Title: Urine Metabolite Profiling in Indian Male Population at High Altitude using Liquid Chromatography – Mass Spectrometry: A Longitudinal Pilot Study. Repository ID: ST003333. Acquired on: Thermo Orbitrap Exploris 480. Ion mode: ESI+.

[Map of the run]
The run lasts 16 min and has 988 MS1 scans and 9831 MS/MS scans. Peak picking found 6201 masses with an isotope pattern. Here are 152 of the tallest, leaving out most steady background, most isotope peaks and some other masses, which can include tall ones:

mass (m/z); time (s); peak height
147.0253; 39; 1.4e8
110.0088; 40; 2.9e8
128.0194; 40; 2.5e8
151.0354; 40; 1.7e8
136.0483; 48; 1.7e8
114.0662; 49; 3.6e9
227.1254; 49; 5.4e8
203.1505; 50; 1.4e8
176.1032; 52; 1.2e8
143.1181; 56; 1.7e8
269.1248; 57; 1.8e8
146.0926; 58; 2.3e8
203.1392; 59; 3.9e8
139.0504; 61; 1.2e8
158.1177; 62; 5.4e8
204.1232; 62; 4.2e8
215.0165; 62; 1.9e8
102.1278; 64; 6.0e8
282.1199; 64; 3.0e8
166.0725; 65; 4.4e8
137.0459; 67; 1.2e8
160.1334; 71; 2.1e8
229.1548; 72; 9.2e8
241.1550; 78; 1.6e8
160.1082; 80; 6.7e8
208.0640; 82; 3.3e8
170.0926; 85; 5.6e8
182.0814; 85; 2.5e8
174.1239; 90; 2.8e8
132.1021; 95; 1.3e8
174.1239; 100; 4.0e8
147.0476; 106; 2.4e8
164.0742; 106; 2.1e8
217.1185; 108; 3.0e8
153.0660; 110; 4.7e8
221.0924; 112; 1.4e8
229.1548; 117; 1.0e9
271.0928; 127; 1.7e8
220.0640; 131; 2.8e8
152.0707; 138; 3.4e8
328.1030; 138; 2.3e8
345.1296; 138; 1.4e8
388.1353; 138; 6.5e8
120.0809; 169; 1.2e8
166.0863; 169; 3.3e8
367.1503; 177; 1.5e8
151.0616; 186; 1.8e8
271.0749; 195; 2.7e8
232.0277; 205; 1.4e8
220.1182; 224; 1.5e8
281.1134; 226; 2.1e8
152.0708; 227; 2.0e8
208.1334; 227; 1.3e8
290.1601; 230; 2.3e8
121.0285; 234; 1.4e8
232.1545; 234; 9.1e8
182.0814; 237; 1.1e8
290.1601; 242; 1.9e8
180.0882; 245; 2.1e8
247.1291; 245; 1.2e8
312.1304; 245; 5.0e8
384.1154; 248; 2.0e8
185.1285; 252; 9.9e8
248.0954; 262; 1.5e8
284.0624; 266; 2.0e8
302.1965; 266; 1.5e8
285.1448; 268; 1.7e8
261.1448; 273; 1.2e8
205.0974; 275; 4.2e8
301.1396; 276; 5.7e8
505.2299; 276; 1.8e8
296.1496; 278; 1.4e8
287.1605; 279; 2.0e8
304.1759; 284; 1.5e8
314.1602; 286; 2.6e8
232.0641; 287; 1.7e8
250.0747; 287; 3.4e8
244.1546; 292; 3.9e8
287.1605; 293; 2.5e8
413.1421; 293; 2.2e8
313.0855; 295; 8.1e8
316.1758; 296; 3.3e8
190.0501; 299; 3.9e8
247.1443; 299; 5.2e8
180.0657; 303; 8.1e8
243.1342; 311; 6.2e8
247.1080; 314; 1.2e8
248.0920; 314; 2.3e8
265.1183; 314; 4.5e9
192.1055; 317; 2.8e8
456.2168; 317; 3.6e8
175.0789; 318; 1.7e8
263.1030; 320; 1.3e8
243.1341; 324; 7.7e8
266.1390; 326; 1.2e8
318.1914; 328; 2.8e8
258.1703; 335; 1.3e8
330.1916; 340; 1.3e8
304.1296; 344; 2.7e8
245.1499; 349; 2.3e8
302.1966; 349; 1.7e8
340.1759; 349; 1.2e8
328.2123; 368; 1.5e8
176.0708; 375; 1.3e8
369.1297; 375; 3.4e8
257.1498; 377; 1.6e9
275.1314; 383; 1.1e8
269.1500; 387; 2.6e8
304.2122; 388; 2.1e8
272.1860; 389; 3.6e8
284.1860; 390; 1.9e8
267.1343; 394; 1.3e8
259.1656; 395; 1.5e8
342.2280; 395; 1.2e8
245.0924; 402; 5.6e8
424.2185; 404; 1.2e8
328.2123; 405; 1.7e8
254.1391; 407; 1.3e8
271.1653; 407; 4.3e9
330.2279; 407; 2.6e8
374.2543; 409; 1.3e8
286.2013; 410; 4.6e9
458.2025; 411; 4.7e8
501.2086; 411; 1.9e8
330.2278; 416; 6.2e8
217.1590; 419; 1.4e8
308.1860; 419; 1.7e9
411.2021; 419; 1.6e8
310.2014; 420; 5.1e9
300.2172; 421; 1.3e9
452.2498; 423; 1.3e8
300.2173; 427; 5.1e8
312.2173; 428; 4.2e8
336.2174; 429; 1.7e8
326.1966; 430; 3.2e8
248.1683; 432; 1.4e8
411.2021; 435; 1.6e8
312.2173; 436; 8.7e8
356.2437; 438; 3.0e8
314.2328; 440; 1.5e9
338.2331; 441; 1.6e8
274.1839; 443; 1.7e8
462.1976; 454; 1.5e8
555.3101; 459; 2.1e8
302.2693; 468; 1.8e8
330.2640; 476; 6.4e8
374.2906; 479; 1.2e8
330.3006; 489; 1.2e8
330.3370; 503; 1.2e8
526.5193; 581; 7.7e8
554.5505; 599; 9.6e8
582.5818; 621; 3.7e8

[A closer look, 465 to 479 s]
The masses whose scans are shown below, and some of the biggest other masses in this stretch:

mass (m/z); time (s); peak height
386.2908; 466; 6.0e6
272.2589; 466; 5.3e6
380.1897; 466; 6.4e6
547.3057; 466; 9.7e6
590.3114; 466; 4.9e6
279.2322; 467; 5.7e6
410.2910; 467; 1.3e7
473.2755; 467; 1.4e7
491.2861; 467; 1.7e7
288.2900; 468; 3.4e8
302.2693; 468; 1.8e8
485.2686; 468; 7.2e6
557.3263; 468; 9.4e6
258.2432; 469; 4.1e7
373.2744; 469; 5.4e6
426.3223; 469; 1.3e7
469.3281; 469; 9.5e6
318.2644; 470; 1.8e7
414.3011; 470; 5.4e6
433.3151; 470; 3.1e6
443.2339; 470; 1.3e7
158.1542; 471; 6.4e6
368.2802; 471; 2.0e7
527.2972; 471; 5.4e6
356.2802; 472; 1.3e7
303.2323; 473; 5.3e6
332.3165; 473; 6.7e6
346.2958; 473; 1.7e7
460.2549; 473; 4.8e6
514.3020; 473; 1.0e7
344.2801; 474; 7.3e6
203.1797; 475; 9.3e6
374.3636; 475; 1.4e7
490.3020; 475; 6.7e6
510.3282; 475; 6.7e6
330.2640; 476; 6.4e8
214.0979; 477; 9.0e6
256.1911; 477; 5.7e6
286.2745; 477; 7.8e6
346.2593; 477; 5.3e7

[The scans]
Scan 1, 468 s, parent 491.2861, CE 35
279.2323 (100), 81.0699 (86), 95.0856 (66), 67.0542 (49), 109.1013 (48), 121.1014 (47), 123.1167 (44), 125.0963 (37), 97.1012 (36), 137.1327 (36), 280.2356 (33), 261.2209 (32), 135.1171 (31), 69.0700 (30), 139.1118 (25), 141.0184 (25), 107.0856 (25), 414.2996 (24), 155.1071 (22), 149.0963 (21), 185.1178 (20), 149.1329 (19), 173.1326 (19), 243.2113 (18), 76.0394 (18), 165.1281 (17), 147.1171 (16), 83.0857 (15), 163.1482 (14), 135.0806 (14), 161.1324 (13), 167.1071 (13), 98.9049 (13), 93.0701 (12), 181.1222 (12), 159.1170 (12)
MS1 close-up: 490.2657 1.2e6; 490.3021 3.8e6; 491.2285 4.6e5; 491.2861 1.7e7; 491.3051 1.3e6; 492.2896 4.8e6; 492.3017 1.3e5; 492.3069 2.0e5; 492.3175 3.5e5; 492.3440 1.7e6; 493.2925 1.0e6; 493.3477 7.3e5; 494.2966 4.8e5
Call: Fragments: 279.2323 C18H31O2+, 95.0856 C7H11+, 81.0699 C6H9+. Ion C24H43O10+, likely [M+H]+ of C24H42O10; structure open. Confidence 0.84. Likely class: Fatty Acyls.
Structure candidates for C24H42O10 [M+H]+, most likely first: 9-Hydroxy-10-O-glucuronoside-12Z-octadecenoate, CCCCCC=CCC(OC1OC(C(=O)O)C(O)C(O)C1O)C(O)CCCCCCCC(=O)O, p=10%; 12-Hydroxy-13-O-glucuronoside-octadec-9Z-enoate, CCCCCC(O)C(CC=CCCCCCCCC(=O)O)OC1OC(C(=O)O)C(O)C(O)C1O, p=8%; 12-O-Glucuronoside-13-hydroxyoctadec-9Z-enoate, CCCCCC(OC1OC(C(=O)O)C(O)C(O)C1O)C(O)CC=CCCCCCCCC(=O)O, p=8%; none of these, p=74%

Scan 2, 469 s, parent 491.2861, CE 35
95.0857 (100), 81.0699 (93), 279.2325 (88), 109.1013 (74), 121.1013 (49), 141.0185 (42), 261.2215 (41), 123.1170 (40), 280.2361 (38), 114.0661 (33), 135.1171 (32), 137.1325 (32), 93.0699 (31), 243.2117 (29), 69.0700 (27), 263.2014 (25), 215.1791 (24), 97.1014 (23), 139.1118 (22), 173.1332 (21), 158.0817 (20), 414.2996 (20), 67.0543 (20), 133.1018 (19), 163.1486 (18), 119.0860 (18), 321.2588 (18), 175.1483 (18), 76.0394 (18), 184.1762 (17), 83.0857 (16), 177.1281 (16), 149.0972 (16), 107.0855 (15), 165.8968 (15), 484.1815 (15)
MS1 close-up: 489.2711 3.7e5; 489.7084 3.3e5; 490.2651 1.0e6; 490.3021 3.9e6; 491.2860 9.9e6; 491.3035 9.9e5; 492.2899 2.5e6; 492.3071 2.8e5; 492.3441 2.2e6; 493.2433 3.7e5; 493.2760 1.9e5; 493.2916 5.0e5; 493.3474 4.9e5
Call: Ion C24H43O10+, likely [M+H]+ of C24H42O10; structure open. Confidence 0.94. Likely class: Fatty Acyls.
Structure candidates for C24H42O10 [M+H]+, most likely first: 9-Hydroxy-10-O-glucuronoside-12Z-octadecenoate, CCCCCC=CCC(OC1OC(C(=O)O)C(O)C(O)C1O)C(O)CCCCCCCC(=O)O, p=11%; 12-O-Glucuronoside-13-hydroxyoctadec-9Z-enoate, CCCCCC(OC1OC(C(=O)O)C(O)C(O)C1O)C(O)CC=CCCCCCCCC(=O)O, p=9%; 12-Hydroxy-13-O-glucuronoside-octadec-9Z-enoate, CCCCCC(O)C(CC=CCCCCCCCC(=O)O)OC1OC(C(=O)O)C(O)C(O)C1O, p=6%; none of these, p=74%

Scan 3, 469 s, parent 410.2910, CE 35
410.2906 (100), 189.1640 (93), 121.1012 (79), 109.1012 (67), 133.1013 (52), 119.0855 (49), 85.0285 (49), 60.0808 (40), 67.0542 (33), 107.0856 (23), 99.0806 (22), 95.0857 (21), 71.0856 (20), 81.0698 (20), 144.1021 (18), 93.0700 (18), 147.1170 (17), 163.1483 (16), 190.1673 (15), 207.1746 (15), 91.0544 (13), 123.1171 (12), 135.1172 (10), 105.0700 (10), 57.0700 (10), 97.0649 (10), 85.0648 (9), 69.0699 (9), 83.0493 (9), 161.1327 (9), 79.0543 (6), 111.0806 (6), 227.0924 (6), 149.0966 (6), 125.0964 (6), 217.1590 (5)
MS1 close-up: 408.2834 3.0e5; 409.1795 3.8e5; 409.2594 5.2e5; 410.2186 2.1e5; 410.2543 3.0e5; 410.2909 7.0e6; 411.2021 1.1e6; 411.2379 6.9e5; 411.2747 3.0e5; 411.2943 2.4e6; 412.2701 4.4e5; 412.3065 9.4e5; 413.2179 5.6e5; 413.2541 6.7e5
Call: CAR 16:3;O, C23H39NO5, [M+H]+; acylcarnitine by its class-specific fragments.

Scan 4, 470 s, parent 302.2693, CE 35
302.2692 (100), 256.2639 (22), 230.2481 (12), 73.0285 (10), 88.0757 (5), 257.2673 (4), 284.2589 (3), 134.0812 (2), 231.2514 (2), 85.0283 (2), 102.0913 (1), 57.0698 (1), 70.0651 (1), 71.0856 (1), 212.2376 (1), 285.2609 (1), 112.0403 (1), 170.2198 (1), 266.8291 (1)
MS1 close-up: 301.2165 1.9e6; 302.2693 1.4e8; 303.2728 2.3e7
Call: Ion C17H36NO3+, likely [M+H]+ of C17H35NO3; structure open. Confidence 0.73.

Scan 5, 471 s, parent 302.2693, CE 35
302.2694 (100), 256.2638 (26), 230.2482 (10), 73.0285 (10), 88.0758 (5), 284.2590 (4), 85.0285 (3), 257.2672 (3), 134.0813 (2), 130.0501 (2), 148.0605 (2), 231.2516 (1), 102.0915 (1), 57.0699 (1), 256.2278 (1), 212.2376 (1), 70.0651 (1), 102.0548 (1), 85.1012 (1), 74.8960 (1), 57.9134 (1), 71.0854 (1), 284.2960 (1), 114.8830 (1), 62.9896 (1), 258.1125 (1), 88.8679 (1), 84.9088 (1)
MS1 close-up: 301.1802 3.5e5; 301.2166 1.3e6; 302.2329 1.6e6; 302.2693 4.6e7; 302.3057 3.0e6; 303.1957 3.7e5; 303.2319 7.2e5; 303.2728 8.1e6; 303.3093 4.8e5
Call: Assigned ions: 256.2638 C16H34NO+, 230.2482 C14H32NO+, 88.0758 C4H10NO+, 73.0285 C3H5O2+. Ion C17H36NO3+, likely [M+H]+ of C17H35NO3; structure open. Confidence 0.72.

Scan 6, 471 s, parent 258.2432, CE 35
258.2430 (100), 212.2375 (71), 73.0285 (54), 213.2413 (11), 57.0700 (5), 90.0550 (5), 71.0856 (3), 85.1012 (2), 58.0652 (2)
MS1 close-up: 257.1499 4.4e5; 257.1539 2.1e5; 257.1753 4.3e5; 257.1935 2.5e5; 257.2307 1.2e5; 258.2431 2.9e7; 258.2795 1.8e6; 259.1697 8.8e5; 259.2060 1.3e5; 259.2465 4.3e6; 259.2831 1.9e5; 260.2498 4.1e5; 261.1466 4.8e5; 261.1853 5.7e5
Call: Assigned product ions: 212.2375 C14H30N+, 90.0550 C3H8NO2+, 73.0285 C3H5O2+, 57.0700 C4H9+. Ion C15H32NO2+, likely [M+H]+ of C15H31NO2; structure open. Confidence 0.83.

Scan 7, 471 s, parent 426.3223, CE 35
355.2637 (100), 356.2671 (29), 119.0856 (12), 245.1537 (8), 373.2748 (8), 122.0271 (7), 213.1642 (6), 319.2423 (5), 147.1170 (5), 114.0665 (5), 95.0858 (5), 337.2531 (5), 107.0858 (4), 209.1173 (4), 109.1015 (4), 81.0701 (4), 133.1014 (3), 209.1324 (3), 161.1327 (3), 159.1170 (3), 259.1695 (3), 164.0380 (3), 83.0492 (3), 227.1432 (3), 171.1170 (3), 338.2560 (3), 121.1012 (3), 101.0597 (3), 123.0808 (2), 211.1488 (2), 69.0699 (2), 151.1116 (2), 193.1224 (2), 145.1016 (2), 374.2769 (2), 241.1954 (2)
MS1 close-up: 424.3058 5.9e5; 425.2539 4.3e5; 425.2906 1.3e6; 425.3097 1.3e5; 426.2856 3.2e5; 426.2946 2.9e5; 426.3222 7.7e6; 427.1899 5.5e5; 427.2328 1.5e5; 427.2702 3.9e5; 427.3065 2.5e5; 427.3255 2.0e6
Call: Tentative: cholic acid (C24H40O5, [M+NH4]+), CC(CCC(=O)O)C1CCC2C3C(O)CC4CC(O)CCC4(C)C3CC(O)C12C, or a close isomer. Class: Lipids and lipid-like molecules > Steroids and steroid derivatives.

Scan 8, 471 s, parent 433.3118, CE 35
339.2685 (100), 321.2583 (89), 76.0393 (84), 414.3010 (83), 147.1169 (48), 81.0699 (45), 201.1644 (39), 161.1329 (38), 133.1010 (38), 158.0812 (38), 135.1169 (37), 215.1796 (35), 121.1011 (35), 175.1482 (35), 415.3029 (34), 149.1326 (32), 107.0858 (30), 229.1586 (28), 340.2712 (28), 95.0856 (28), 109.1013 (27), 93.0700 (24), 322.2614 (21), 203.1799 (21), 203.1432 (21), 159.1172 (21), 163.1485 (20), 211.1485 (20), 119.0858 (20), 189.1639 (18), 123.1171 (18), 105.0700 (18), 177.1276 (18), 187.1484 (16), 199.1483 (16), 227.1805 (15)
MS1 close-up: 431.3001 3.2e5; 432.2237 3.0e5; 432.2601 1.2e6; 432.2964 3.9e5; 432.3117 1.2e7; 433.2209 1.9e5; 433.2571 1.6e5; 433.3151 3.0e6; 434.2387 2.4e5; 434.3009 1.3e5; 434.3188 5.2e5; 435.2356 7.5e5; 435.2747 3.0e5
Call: Fragments with one fitting formula: 161.1329 C12H17+, 147.1169 C11H15+, 133.1010 C10H13+, 81.0699 C6H9+, 76.0393 C2H6NO2+.

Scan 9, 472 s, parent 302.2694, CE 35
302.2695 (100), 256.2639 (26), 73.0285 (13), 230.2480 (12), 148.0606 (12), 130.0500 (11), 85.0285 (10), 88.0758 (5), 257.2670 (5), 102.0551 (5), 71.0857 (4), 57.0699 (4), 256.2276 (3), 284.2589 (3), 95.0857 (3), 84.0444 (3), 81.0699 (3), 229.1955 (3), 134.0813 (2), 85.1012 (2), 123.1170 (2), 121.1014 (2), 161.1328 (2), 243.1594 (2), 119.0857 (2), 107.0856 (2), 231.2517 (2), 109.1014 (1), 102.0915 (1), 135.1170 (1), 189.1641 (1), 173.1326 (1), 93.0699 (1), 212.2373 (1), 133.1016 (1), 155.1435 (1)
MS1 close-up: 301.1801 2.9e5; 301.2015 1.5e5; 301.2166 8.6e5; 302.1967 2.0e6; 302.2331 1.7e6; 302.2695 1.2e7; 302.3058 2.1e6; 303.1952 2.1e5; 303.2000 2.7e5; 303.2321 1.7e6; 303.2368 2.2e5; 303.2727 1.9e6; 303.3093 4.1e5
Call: Ion C17H36NO3+, likely [M+H]+ of C17H35NO3; structure open. Confidence 0.91.

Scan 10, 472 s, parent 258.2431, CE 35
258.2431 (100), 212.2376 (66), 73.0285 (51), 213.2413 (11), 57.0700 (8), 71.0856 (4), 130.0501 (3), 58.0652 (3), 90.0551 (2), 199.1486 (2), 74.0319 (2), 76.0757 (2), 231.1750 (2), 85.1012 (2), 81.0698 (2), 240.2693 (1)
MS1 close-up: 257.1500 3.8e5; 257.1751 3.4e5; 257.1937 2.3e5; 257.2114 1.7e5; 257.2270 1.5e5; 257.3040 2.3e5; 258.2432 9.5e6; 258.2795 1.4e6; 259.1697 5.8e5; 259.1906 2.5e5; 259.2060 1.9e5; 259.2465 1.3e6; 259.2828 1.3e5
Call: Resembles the [M+H]+ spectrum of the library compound (CCCCCCCCCCCCNC(C)(C)C(=O)O, m/z 272.2584); the precursor differs by -CH2. Formula C15H31NO2, [M+H]+. The scaffold is a hypothesis.

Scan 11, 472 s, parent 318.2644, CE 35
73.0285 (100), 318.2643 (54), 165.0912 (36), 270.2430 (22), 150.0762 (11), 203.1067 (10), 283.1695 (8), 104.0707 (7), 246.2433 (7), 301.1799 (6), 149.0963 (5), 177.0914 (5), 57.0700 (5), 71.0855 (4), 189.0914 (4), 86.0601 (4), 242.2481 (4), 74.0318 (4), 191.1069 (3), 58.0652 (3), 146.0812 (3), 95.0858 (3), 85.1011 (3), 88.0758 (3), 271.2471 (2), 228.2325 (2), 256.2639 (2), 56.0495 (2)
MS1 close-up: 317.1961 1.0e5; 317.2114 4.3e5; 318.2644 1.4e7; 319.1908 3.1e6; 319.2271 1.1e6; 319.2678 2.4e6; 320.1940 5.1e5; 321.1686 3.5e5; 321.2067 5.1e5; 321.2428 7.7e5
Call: Best ion formula, uncertain: C17H36NO4+. This scan alone may not settle the call. Confidence 0.87.

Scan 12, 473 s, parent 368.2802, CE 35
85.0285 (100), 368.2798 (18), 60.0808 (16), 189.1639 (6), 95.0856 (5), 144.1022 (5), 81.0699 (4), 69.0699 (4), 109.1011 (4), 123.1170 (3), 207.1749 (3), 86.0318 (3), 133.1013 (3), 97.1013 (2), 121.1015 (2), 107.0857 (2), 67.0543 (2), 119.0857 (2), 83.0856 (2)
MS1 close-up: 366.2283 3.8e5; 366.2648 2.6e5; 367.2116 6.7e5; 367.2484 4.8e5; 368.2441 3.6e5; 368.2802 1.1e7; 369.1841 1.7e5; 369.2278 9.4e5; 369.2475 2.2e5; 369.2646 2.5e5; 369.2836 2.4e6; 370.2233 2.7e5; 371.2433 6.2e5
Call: The ion is C21H38NO4+. Confidence 1.00. Likely class: Fatty Acyls.

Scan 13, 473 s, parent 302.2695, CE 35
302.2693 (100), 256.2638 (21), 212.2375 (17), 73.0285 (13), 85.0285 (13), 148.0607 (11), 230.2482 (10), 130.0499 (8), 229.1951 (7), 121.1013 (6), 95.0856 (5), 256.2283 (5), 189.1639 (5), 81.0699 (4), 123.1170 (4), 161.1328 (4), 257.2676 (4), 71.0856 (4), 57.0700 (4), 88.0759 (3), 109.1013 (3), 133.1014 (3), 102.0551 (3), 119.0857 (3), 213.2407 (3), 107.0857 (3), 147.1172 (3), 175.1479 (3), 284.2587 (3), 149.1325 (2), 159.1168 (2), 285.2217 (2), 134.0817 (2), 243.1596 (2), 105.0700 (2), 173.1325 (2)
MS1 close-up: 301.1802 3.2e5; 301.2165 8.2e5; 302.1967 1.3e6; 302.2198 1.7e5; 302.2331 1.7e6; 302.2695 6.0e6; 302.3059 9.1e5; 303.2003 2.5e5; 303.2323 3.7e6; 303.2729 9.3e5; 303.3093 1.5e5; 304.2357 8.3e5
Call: Ion C17H36NO3+, likely [M+H]+ of C17H35NO3; structure open. Confidence 0.85.

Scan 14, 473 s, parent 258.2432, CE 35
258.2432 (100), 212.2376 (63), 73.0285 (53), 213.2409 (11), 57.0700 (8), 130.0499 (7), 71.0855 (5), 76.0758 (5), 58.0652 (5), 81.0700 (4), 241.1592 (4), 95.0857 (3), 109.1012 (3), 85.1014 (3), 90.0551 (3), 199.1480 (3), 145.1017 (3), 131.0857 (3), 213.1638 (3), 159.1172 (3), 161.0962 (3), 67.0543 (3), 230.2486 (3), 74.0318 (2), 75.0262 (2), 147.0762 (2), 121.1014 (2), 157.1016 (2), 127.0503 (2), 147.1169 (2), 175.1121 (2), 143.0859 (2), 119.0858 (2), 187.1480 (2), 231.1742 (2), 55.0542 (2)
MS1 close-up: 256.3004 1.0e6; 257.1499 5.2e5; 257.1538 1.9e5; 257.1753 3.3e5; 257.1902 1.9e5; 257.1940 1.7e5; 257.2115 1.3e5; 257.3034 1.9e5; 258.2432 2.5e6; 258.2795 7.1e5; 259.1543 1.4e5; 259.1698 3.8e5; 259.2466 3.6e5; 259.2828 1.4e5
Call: Ion C15H32NO2+, likely [M+H]+ of C15H31NO2; structure open. Confidence 0.96.

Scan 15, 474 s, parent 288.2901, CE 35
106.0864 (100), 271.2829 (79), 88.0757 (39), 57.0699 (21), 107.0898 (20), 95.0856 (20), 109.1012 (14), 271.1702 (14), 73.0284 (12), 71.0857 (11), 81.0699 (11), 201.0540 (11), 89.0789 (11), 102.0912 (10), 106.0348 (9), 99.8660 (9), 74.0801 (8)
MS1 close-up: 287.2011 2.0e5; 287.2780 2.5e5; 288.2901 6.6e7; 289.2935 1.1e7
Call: The ion is C17H38NO2+. Confidence 0.96.

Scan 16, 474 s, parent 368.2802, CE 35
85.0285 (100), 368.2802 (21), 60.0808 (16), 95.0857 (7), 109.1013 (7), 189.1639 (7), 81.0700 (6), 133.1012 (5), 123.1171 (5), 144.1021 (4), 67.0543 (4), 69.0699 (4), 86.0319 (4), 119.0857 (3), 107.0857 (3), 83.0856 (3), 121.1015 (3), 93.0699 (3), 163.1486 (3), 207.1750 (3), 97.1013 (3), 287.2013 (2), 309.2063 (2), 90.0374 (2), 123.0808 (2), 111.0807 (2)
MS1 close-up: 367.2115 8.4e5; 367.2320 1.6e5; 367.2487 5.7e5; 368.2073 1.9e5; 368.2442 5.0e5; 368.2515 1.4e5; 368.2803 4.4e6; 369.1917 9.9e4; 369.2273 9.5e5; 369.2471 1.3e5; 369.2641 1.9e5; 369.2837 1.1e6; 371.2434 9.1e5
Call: The ion is C21H38NO4+. Confidence 1.00. Likely class: Fatty Acyls.

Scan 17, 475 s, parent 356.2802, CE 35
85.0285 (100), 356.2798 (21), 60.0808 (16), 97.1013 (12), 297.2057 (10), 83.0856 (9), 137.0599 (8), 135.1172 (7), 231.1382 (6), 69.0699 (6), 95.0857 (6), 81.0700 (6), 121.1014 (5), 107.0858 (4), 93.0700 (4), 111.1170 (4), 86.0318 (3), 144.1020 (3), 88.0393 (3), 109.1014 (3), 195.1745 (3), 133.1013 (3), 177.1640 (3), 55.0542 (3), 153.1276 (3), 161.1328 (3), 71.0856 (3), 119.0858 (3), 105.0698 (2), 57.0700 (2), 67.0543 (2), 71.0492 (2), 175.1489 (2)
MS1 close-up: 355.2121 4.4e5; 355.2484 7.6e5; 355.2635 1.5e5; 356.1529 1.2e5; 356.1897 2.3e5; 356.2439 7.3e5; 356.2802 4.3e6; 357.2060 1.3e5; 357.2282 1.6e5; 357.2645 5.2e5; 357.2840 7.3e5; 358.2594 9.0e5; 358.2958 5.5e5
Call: Level 3: CAR 13:1 | C20H37NO4 | [M+H]+.

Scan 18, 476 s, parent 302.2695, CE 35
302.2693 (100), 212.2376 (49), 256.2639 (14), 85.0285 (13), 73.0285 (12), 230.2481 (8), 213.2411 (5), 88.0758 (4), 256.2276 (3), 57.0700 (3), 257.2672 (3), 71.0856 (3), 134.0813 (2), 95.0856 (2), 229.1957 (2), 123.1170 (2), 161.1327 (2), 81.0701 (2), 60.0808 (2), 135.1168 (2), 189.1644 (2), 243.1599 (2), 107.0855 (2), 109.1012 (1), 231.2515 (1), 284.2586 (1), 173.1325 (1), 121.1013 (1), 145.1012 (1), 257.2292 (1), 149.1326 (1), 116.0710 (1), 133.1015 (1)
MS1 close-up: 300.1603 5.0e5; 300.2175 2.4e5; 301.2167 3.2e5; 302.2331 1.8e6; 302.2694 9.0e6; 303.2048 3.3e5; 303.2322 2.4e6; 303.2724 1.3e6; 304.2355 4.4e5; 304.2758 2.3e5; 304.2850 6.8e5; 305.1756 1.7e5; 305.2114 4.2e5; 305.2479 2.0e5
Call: The ion is C17H36NO3+. Confidence 0.93.

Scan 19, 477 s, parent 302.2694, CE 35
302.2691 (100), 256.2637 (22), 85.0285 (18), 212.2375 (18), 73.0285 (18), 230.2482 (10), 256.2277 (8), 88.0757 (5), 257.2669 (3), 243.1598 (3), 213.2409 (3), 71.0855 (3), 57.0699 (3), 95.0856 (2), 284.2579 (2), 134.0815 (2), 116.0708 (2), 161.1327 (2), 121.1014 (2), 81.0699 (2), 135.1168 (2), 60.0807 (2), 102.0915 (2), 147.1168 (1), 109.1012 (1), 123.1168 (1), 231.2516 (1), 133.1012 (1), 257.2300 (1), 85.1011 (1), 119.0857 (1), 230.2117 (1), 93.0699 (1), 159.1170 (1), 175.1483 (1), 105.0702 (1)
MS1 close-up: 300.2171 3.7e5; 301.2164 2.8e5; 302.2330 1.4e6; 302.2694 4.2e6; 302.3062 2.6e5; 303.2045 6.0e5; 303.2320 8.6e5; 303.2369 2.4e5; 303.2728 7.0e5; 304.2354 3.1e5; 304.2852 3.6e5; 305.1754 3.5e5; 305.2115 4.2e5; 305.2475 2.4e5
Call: Assigned ions: 256.2637 C16H34NO+, 256.2277 C15H30NO2+, 230.2482 C14H32NO+, 212.2375 C14H30N+, 85.0285 C4H5O2+, 73.0285 C3H5O2+. The ion is C17H36NO3+. Confidence 0.93.

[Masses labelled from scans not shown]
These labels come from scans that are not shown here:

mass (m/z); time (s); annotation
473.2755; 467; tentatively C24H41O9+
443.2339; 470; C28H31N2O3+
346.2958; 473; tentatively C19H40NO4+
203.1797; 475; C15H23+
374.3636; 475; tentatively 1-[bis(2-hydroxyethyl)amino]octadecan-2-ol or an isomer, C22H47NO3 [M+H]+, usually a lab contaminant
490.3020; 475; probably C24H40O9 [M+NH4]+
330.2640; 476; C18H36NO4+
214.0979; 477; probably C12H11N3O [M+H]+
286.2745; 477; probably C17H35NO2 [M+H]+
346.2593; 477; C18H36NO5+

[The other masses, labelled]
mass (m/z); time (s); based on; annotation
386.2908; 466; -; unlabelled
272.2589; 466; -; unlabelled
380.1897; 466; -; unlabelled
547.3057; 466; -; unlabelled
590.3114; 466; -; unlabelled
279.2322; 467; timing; probably an in-source fragment of the molecule that gives 491.2861 (C24H42O10)
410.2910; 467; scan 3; CAR 16:3;O, C23H39NO5 [M+H]+
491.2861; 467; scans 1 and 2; probably C24H42O10 [M+H]+
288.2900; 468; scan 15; C17H38NO2+
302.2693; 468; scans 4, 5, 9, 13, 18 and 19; probably C17H35NO3 [M+H]+
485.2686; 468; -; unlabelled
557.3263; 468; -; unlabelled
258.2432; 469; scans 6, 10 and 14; probably C15H31NO2 [M+H]+
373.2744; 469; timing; probably [M+H-2H2O]+ of the molecule that gives 426.3223 (tentatively cholic acid or an isomer)
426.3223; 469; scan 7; tentatively cholic acid or an isomer, C24H40O5 [M+NH4]+
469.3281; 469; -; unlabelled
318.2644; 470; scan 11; tentatively C17H36NO4+
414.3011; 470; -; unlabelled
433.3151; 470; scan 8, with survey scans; probably an isotope peak of 432.3117
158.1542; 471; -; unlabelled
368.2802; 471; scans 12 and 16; C21H38NO4+
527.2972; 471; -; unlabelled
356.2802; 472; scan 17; CAR 13:1, C20H37NO4 [M+H]+
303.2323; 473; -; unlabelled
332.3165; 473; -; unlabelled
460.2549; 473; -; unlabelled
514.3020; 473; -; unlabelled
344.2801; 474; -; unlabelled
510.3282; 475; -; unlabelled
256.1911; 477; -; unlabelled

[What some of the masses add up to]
- At 467 s, 2 masses probably come from one molecule, C24H42O10: 491.2861 [M+H]+ and 279.2322 fragment.
- At 469 s, 2 masses probably come from one molecule, tentatively cholic acid or an isomer (C24H40O5): 426.3223 [M+NH4]+ and 373.2744 [M+H-2H2O]+.